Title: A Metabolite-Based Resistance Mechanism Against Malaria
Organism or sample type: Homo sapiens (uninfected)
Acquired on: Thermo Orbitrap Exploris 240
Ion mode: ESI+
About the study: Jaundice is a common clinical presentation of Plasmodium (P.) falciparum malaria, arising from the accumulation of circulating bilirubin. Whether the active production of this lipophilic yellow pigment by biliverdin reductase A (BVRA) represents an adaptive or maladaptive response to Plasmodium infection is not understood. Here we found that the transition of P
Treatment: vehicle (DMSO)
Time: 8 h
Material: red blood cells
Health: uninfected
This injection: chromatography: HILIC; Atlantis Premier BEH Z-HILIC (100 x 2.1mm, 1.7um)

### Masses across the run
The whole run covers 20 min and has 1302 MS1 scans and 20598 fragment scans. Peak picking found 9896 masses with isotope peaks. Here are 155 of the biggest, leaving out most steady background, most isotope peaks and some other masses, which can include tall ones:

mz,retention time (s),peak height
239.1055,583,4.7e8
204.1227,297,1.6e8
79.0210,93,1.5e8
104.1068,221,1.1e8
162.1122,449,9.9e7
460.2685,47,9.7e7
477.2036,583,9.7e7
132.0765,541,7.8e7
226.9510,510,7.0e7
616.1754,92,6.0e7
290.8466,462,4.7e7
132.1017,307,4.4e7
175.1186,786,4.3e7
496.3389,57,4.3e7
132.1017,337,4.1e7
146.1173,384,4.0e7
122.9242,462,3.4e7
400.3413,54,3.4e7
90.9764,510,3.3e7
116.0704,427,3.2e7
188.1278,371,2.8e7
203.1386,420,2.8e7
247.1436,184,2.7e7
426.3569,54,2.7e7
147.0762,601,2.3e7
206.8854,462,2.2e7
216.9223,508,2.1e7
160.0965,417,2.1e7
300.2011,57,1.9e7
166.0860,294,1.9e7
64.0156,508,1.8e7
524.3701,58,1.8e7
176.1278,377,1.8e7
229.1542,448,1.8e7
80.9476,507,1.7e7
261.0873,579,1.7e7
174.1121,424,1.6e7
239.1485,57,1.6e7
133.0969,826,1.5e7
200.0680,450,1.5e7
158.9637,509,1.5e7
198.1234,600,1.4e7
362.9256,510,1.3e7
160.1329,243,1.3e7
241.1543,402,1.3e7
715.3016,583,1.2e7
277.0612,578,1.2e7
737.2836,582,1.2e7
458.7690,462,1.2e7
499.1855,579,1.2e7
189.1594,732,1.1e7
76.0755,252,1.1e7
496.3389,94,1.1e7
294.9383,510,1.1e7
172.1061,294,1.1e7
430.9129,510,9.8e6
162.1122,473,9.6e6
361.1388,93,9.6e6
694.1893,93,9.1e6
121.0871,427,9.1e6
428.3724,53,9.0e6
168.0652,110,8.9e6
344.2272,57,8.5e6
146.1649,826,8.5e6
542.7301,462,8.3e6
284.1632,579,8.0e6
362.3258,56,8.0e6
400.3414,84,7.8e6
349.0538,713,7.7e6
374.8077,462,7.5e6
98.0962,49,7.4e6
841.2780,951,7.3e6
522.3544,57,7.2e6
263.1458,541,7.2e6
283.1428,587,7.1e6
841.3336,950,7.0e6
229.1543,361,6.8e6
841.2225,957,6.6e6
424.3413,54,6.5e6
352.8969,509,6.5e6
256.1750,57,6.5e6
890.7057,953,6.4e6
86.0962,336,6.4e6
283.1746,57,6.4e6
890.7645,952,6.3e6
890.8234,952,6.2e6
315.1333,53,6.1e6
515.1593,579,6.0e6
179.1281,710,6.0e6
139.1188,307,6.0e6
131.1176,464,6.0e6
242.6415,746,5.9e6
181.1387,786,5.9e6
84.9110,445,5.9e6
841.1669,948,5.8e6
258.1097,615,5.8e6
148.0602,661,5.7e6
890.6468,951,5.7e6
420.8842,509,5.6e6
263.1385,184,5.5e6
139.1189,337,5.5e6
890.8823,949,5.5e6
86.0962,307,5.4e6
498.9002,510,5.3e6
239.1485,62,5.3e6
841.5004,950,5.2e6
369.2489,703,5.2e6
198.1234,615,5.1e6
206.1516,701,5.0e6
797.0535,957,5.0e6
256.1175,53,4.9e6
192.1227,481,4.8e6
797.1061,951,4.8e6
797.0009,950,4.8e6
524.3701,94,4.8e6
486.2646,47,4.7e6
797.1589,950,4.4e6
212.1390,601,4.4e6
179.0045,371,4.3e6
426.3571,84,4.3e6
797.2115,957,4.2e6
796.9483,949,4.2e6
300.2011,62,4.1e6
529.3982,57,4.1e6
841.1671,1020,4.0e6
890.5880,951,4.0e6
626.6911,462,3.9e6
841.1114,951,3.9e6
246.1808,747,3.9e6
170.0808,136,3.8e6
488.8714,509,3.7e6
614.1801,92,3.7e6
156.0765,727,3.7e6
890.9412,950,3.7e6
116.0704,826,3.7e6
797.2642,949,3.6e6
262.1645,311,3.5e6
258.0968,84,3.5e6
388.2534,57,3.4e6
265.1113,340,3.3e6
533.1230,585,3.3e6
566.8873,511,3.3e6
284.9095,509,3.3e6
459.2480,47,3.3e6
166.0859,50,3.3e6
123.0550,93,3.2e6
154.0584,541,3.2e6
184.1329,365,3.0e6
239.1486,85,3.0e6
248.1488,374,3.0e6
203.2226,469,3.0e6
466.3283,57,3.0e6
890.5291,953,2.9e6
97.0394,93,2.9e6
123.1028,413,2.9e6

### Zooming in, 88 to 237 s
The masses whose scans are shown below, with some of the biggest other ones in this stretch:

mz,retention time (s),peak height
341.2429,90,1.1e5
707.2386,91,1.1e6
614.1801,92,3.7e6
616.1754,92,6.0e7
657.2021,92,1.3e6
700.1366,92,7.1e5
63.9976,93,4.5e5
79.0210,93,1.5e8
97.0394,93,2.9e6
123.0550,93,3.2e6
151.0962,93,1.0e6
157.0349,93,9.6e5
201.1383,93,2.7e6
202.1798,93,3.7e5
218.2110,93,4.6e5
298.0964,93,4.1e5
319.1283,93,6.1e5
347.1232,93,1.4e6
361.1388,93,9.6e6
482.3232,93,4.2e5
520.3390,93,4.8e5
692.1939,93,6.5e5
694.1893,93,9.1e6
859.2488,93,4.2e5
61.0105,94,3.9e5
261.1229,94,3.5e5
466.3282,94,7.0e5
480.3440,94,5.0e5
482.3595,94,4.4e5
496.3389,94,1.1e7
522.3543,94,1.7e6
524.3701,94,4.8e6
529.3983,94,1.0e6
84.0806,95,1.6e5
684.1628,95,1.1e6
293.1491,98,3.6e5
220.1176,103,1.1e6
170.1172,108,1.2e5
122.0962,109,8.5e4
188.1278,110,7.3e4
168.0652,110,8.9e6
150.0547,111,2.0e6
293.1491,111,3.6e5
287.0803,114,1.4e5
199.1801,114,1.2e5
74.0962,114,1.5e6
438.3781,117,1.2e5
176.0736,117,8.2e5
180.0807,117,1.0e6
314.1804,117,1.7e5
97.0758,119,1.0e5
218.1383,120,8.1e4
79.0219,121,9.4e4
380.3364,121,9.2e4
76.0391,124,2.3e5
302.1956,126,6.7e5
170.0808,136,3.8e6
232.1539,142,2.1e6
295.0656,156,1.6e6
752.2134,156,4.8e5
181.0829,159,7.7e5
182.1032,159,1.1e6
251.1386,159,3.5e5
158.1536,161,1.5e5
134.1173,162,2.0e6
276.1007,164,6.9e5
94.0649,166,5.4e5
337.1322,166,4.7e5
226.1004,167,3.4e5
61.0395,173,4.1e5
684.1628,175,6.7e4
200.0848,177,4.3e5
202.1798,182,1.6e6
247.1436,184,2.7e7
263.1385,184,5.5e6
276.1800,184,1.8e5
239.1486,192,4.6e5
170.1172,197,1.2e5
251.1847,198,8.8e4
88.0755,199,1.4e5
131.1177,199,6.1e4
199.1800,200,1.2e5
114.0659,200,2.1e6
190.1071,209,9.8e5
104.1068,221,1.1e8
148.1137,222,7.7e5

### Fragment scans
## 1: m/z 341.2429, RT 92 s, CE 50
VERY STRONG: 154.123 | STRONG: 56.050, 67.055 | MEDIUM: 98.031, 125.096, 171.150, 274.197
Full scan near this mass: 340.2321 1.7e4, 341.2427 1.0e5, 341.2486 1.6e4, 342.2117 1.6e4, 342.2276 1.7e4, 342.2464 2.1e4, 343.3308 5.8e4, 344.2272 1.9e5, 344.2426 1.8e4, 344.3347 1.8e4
Best ion formula, uncertain: C18H33N2O4+.
Peak assignments:
171.150 C9H19N2O+
154.123 C9H16NO+
125.096 C8H13O+
67.055 C5H7+
56.050 C3H6N+

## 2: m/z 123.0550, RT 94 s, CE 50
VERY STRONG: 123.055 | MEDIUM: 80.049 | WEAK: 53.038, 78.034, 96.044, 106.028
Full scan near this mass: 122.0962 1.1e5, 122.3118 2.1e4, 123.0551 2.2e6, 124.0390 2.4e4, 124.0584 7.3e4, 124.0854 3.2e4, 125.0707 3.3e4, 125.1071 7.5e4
[M+H]+, C6H6N2O, NC(=O)c1cccnc1, Nicotinamide [level 2].
Peak assignments:
123.055 precursor
106.028 C6H4NO+ (NH3 lost)
96.044 C5H6NO+ (HCN lost)
80.049 C5H6N+ (HNCO lost)
78.034 C5H4N+ (CH3NO lost)
53.038 C4H5+ (C2H2N2O lost)

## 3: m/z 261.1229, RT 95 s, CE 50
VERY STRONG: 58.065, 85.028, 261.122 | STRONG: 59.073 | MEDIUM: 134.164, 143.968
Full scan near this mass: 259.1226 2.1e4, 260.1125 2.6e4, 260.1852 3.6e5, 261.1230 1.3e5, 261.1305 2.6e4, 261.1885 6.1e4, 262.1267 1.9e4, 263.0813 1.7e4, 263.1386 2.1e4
Composition C14H17N2O3+; not identified further.
Peak assignments:
261.122 precursor
85.028 C4H5O2+
58.065 C3H8N+

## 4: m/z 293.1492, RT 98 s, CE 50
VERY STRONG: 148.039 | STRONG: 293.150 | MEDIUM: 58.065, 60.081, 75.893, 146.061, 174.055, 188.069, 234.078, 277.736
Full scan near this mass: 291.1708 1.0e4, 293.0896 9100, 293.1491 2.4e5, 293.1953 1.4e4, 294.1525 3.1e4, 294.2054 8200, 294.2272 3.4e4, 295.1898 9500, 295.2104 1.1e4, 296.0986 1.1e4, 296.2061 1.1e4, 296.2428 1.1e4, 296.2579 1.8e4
Composition C15H21N2O4+; not identified further.
Peak assignments:
293.150 precursor
174.055 C10H8NO2+
148.039 C8H6NO2+
60.081 C3H10N+
58.065 C3H8N+

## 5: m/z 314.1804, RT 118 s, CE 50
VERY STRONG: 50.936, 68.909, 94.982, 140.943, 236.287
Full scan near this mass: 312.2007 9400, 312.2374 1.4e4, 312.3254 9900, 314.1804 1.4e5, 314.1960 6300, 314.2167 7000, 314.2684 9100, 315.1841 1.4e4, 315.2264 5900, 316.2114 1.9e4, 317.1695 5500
Best ion formula, uncertain: C12H28NO8+. This scan alone may not settle the call. Much of the strong signal is not assigned to this ion.

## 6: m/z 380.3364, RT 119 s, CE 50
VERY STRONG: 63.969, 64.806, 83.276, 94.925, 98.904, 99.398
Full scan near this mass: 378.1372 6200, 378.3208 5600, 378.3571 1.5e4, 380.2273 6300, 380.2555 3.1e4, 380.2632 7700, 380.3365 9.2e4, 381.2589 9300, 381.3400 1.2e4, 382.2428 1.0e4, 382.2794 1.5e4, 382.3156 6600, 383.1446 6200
Best ion formula, uncertain: C20H46NO5+. This scan alone may not settle the call. Much of the strong signal is not assigned to this ion.

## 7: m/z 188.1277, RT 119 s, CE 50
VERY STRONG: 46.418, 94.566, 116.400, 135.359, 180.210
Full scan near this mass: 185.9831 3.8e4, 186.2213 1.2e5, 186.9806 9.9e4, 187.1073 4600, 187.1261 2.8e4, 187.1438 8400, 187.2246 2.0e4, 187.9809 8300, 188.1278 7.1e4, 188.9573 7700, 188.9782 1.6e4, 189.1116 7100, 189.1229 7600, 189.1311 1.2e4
Best ion formula, uncertain: C9H18NO3+. This scan alone may not settle the call. Much of the strong signal is not assigned to this ion.

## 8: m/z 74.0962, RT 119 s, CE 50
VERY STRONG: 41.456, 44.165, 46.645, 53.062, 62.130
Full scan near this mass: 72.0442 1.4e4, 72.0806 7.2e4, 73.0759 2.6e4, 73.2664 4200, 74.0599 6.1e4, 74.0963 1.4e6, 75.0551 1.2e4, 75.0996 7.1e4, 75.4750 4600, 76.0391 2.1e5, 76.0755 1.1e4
Composition C4H12N+; not identified further. This scan alone may not settle the call. Much of the strong signal is not assigned to this ion.

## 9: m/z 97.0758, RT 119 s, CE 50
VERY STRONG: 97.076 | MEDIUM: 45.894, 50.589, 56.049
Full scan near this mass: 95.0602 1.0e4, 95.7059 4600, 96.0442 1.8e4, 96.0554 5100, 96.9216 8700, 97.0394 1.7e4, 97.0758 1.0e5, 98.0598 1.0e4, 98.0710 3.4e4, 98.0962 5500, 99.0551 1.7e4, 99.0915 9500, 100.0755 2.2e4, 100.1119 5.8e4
Composition C5H9N2+; not identified further. This scan alone may not settle the call.

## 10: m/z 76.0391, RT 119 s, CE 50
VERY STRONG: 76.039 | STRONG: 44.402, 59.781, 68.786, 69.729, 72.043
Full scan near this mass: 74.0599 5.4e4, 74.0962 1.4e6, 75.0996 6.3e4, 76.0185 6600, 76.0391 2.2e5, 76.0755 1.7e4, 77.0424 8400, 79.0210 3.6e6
Best ion formula, uncertain: C2H6NO2+. This scan alone may not settle the call. Much of the strong signal is not assigned to this ion.

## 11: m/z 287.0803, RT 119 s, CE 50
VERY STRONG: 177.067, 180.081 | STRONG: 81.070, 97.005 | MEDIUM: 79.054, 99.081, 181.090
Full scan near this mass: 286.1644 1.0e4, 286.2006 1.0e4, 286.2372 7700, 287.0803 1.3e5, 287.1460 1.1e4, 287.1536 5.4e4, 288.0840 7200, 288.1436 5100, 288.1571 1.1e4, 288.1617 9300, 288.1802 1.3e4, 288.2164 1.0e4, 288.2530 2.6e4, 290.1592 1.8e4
Likely formula C9H20O6P2 ([M+H]+, ion C9H21O6P2+).
Possible structures for C9H20O6P2 [M+H]+ (probability):
CCC1(COP(C)(=O)OC)COP(C)(=O)OC1, p=0.38
other, p=0.62
Peak assignments:
177.067 C7H14O3P+
99.081 C6H11O+
97.005 CH6O3P+
81.070 C6H9+
79.054 C6H7+

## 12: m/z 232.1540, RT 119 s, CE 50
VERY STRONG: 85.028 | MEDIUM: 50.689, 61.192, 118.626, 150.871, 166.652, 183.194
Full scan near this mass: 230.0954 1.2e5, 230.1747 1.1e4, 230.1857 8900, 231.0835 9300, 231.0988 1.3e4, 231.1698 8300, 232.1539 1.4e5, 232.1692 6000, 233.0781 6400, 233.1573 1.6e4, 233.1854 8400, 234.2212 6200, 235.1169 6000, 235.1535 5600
Composition C11H22NO4+; not identified further.
Peak assignments:
85.028 C4H5O2+

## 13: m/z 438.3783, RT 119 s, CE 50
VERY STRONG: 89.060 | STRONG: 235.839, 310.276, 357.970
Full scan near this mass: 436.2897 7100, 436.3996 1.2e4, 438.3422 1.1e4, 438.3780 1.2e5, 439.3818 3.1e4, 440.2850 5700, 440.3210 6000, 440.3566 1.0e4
Best ion formula, uncertain: C23H52NO6+. This scan alone may not settle the call.

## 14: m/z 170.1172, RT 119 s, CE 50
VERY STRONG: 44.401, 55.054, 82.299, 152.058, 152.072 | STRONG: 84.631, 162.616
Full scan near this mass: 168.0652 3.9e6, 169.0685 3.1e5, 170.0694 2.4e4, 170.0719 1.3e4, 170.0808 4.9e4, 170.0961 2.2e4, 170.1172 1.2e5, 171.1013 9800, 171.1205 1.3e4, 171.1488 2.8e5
Composition C9H16NO2+; not identified further. Much of the strong signal is not assigned to this ion. The spectrum may be mixed.

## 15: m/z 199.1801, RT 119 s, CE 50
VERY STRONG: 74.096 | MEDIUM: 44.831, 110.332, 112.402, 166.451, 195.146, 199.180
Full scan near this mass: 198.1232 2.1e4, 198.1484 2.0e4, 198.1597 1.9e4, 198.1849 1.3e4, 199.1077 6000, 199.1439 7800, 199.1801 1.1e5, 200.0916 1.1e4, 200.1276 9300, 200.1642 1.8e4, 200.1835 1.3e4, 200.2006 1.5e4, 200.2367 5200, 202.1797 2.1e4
Likely formula C11H22N2O ([M+H]+, ion C11H23N2O+). Likely class: Organic carbonic acids and derivatives. This scan alone may not settle the call.
Possible structures for C11H22N2O [M+H]+ (probability):
3-cyclohexyl-1,1-diethylurea, CCN(CC)C(=O)NC1CCCCC1, p=0.37
other, p=0.63
Peak assignments:
199.180 precursor
74.096 C4H12N+

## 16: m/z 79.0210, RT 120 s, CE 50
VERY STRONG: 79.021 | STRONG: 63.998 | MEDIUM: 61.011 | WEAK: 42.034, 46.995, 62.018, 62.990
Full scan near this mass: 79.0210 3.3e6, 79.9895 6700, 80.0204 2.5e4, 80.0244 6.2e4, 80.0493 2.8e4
[M+H]+ of C2H6OS, probably Dimethyl sulfoxide, C[S+](C)[O-].
Possible structures for C2H6OS [M+H]+ (probability):
Dimethyl sulfoxide, C[S+](C)[O-], p=0.78
other, p=0.22
Peak assignments:
79.021 precursor
62.990 CH3OS+ (CH4 lost)
61.011 C2H5S+ (H2O lost)

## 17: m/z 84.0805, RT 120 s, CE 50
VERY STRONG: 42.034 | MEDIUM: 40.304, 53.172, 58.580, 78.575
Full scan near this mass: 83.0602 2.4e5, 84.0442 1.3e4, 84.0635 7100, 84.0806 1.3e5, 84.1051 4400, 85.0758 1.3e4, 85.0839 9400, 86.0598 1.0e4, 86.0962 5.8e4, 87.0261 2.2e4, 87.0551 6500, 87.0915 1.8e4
Composition C5H10N+; not identified further. This scan alone may not settle the call.
Peak assignments:
42.034 C2H4N+ (C3H6 lost)

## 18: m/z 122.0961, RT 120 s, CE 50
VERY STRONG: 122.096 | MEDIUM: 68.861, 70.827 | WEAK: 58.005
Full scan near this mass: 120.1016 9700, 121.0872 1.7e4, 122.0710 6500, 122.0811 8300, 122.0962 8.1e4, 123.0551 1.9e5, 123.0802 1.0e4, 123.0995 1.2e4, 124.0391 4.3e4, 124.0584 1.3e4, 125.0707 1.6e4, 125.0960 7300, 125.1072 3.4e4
Composition C8H12N+; not identified further. This scan alone may not settle the call.

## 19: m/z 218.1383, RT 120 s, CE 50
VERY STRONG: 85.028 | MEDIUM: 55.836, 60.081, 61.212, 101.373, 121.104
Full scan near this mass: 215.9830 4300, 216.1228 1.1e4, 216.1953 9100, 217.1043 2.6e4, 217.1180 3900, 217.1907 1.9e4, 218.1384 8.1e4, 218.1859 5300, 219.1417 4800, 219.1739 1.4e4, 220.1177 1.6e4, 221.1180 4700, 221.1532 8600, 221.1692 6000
Composition C10H20NO4+; not identified further.
Peak assignments:
85.028 C4H5O2+
60.081 C3H10N+

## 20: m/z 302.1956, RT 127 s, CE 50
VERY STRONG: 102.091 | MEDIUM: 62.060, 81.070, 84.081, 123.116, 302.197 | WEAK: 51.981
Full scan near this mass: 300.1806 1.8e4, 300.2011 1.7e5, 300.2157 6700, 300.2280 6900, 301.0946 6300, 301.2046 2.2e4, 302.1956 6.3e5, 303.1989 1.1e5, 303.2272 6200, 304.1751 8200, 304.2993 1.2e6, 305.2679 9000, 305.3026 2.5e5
Composition C15H28NO5+; not identified further.
Peak assignments:
302.197 precursor
123.116 C9H15+
102.091 C5H12NO+
84.081 C5H10N+
81.070 C6H9+
62.060 C2H8NO+

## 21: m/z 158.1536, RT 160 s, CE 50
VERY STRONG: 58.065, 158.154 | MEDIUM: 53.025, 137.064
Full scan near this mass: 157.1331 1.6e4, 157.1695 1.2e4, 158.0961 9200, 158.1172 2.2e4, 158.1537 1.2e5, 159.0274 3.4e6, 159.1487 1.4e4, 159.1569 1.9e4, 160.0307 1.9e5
Composition C9H20NO+; not identified further.
Possible structures for C9H19NO [M+H]+ (probability):
2,2,6,6-Tetramethyl-4-piperidinol, CC1(C)CC(O)CC(C)(C)N1, p=0.28
other, p=0.72
Peak assignments:
158.154 precursor
58.065 C3H8N+

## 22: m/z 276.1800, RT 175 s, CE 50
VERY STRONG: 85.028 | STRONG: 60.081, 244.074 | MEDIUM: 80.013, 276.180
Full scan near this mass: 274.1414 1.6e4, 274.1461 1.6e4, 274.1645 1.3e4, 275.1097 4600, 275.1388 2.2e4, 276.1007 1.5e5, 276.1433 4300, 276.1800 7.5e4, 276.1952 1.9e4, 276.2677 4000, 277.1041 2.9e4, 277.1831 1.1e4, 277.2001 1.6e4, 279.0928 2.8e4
Composition C13H26NO5+; not identified further.
Peak assignments:
276.180 precursor
85.028 C4H5O2+
80.013 C4H2NO+
60.081 C3H10N+

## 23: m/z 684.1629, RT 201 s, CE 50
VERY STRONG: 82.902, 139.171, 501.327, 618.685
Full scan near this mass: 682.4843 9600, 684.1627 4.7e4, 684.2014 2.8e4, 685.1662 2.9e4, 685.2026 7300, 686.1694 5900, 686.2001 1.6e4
Likely siloxane background ion. This scan alone may not settle the call.

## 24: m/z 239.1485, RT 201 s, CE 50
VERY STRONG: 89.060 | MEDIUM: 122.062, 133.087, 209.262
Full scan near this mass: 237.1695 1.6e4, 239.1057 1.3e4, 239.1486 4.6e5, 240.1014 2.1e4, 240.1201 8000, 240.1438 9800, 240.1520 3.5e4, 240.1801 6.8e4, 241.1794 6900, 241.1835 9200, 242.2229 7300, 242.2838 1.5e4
Tentatively pentaethylene glycol, OCCOCCOCCOCCOCCO (C10H22O6, [M+H]+).
Possible structures for C10H22O6 [M+H]+ (probability):
pentaethylene glycol, OCCOCCOCCOCCOCCO, p=0.52
other, p=0.48
Peak assignments:
89.060 C4H9O2+

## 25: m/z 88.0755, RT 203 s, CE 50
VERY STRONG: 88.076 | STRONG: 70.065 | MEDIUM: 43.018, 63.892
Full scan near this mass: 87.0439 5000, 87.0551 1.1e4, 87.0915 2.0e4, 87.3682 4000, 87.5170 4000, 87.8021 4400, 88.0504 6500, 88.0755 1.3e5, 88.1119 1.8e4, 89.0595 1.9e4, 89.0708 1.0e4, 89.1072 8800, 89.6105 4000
Likely formula C4H9NO ([M+H]+, ion C4H10NO+).
Possible structures for C4H9NO [M+H]+ (probability):
2-(1-Aziridinyl)ethanol, OCCN1CC1, p=0.32
other, p=0.68
Peak assignments:
88.076 precursor
70.065 C4H8N+ (H2O lost)
43.018 C2H3O+ (C2H7N lost)

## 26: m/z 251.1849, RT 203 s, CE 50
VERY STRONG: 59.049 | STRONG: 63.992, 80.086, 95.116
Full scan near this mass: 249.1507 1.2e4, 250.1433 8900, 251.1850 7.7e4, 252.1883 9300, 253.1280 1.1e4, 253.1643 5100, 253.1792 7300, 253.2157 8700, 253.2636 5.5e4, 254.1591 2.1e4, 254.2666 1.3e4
Best ion formula, uncertain: C12H27O5+. Much of the strong signal is not assigned to this ion.

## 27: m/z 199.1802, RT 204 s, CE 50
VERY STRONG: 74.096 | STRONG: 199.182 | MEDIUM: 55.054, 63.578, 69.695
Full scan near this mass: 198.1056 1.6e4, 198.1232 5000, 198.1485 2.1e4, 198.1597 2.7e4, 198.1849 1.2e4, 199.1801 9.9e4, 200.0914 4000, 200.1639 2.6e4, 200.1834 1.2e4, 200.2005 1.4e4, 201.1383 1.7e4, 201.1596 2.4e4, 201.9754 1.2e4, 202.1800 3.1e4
Likely formula C11H22N2O ([M+H]+, ion C11H23N2O+). This scan alone may not settle the call.
Possible structures for C11H22N2O [M+H]+ (probability):
3-cyclohexyl-1,1-diethylurea, CCN(CC)C(=O)NC1CCCCC1, p=0.18
other, p=0.82
Peak assignments:
199.182 precursor
74.096 C4H12N+
55.054 C4H7+

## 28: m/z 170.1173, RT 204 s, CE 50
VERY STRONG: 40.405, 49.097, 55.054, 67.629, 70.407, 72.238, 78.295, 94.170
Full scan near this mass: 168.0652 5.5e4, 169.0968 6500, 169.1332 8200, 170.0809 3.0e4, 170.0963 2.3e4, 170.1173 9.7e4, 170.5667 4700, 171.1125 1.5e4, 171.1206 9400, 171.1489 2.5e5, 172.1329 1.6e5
Composition C9H16NO2+; not identified further. This scan alone may not settle the call. Much of the strong signal is not assigned to this ion.

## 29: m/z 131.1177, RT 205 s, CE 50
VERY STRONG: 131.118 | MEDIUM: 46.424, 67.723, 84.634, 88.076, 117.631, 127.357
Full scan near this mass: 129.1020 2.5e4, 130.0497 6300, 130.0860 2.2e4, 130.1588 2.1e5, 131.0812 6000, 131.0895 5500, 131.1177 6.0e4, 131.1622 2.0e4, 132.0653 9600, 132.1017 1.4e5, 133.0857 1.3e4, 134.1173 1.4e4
Composition C6H15N2O+; not identified further. This scan alone may not settle the call.

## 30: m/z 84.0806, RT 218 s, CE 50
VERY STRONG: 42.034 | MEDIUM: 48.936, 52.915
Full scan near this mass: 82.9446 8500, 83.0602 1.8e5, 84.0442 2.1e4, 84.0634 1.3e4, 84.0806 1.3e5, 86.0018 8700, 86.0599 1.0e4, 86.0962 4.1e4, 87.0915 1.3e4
Composition C5H10N+; not identified further. May be an in-source fragment.
Peak assignments:
42.034 C2H4N+ (C3H6 lost)

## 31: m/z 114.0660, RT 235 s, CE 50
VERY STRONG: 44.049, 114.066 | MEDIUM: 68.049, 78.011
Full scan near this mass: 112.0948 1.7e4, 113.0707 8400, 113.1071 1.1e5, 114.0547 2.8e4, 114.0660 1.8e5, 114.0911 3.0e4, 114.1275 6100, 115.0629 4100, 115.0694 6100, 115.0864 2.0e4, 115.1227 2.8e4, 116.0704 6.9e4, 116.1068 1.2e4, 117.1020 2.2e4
Likely formula C4H7N3O ([M+H]+, ion C4H8N3O+).
Possible structures for C4H7N3O [M+H]+ (probability):
Creatinine, CN1CC(=O)NC1=N, p=0.37
other, p=0.63
Peak assignments:
114.066 precursor
44.049 C2H6N+ (C2H2N2O lost)

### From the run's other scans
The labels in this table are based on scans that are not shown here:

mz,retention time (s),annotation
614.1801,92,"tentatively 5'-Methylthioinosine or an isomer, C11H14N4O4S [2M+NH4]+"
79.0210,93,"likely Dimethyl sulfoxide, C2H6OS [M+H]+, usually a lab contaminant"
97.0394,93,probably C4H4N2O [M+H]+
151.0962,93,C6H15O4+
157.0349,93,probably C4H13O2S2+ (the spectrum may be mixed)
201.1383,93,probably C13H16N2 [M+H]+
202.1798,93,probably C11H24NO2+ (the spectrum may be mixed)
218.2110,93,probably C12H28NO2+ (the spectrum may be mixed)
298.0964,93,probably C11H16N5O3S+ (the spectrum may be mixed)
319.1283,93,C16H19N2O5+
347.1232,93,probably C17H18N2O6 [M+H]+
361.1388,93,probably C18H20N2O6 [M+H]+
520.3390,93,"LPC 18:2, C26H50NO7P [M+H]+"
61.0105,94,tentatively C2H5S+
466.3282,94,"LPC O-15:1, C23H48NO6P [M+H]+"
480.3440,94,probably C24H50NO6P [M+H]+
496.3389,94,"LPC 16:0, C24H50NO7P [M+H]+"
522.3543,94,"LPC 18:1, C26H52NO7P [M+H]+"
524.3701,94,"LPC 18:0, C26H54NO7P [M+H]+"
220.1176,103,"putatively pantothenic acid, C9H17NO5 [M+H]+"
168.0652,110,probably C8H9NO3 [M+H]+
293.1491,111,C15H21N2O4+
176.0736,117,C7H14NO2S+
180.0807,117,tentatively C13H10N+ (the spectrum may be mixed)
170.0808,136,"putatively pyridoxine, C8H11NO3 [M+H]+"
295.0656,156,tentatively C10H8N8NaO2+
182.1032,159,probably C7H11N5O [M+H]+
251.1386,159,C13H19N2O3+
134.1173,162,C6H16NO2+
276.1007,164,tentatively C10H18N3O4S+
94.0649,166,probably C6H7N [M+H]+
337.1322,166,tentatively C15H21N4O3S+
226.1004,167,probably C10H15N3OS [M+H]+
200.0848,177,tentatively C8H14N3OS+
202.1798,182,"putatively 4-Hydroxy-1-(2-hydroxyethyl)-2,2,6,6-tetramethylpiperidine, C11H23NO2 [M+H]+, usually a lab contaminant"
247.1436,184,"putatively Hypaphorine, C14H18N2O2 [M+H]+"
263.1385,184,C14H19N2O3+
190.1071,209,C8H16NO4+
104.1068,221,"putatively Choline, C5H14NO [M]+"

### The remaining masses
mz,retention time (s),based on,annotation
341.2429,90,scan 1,tentatively C18H33N2O4+
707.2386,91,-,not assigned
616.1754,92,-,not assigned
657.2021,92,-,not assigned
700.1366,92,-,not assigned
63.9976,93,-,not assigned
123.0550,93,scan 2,"putatively Nicotinamide, C6H6N2O [M+H]+"
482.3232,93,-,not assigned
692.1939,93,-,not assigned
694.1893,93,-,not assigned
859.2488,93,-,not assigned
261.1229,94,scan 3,C14H17N2O3+
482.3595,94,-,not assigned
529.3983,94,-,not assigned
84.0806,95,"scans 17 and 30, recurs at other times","probably C5H10N+ (perhaps background, or a peak's tail)"
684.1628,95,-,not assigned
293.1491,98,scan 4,C15H21N2O4+
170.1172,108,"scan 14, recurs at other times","probably C9H16NO2+ (the spectrum may be mixed) (perhaps background, or a peak's tail)"
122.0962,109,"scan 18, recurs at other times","probably C8H12N+ (perhaps background, or a peak's tail)"
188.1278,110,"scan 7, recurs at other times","tentatively C9H18NO3+ (the spectrum may be mixed) (perhaps background, or a peak's tail)"
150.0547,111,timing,probably [M+H-H2O]+ of the molecule that gives 168.0652 (C8H9NO3)
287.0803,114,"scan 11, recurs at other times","probably C9H20O6P2 [M+H]+ (perhaps background, or a peak's tail)"
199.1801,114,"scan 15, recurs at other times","probably C11H22N2O [M+H]+ (perhaps background, or a peak's tail)"
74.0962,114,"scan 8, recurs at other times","probably C4H12N+ (the spectrum may be mixed) (perhaps background, or a peak's tail)"
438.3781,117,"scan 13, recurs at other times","tentatively C23H52NO6+ (perhaps background, or a peak's tail)"
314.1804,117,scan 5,tentatively C12H28NO8+ (the spectrum may be mixed)
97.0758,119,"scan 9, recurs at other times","probably C5H9N2+ (perhaps background, or a peak's tail)"
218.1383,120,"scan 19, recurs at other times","C10H20NO4+ (perhaps background, or a peak's tail)"
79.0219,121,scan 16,"likely Dimethyl sulfoxide, C2H6OS [M+H]+, usually a lab contaminant"
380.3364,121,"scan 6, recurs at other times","tentatively C20H46NO5+ (the spectrum may be mixed) (perhaps background, or a peak's tail)"
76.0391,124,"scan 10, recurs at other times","tentatively C2H6NO2+ (the spectrum may be mixed) (perhaps background, or a peak's tail)"
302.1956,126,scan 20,C15H28NO5+
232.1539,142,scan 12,C11H22NO4+
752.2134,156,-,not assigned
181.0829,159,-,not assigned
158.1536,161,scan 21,C9H20NO+
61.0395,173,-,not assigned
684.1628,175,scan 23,probably a siloxane background ion
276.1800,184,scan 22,C13H26NO5+
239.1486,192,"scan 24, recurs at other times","tentatively pentaethylene glycol, C10H22O6 [M+H]+, usually a lab contaminant (perhaps background, or a peak's tail)"
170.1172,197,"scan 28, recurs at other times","probably C9H16NO2+ (the spectrum may be mixed) (perhaps background, or a peak's tail)"
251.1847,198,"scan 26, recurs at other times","tentatively C12H27O5+ (the spectrum may be mixed) (perhaps background, or a peak's tail)"
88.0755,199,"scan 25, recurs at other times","probably C4H9NO [M+H]+ (perhaps background, or a peak's tail)"
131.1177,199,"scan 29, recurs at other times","probably C6H15N2O+ (perhaps background, or a peak's tail)"
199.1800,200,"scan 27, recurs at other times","probably C11H22N2O [M+H]+ (perhaps background, or a peak's tail)"
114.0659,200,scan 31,probably C4H7N3O [M+H]+
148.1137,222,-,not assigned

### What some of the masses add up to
- At 110 s, 2 masses probably come from one molecule, C8H9NO3: 168.0652 [M+H]+ and 150.0547 [M+H-H2O]+.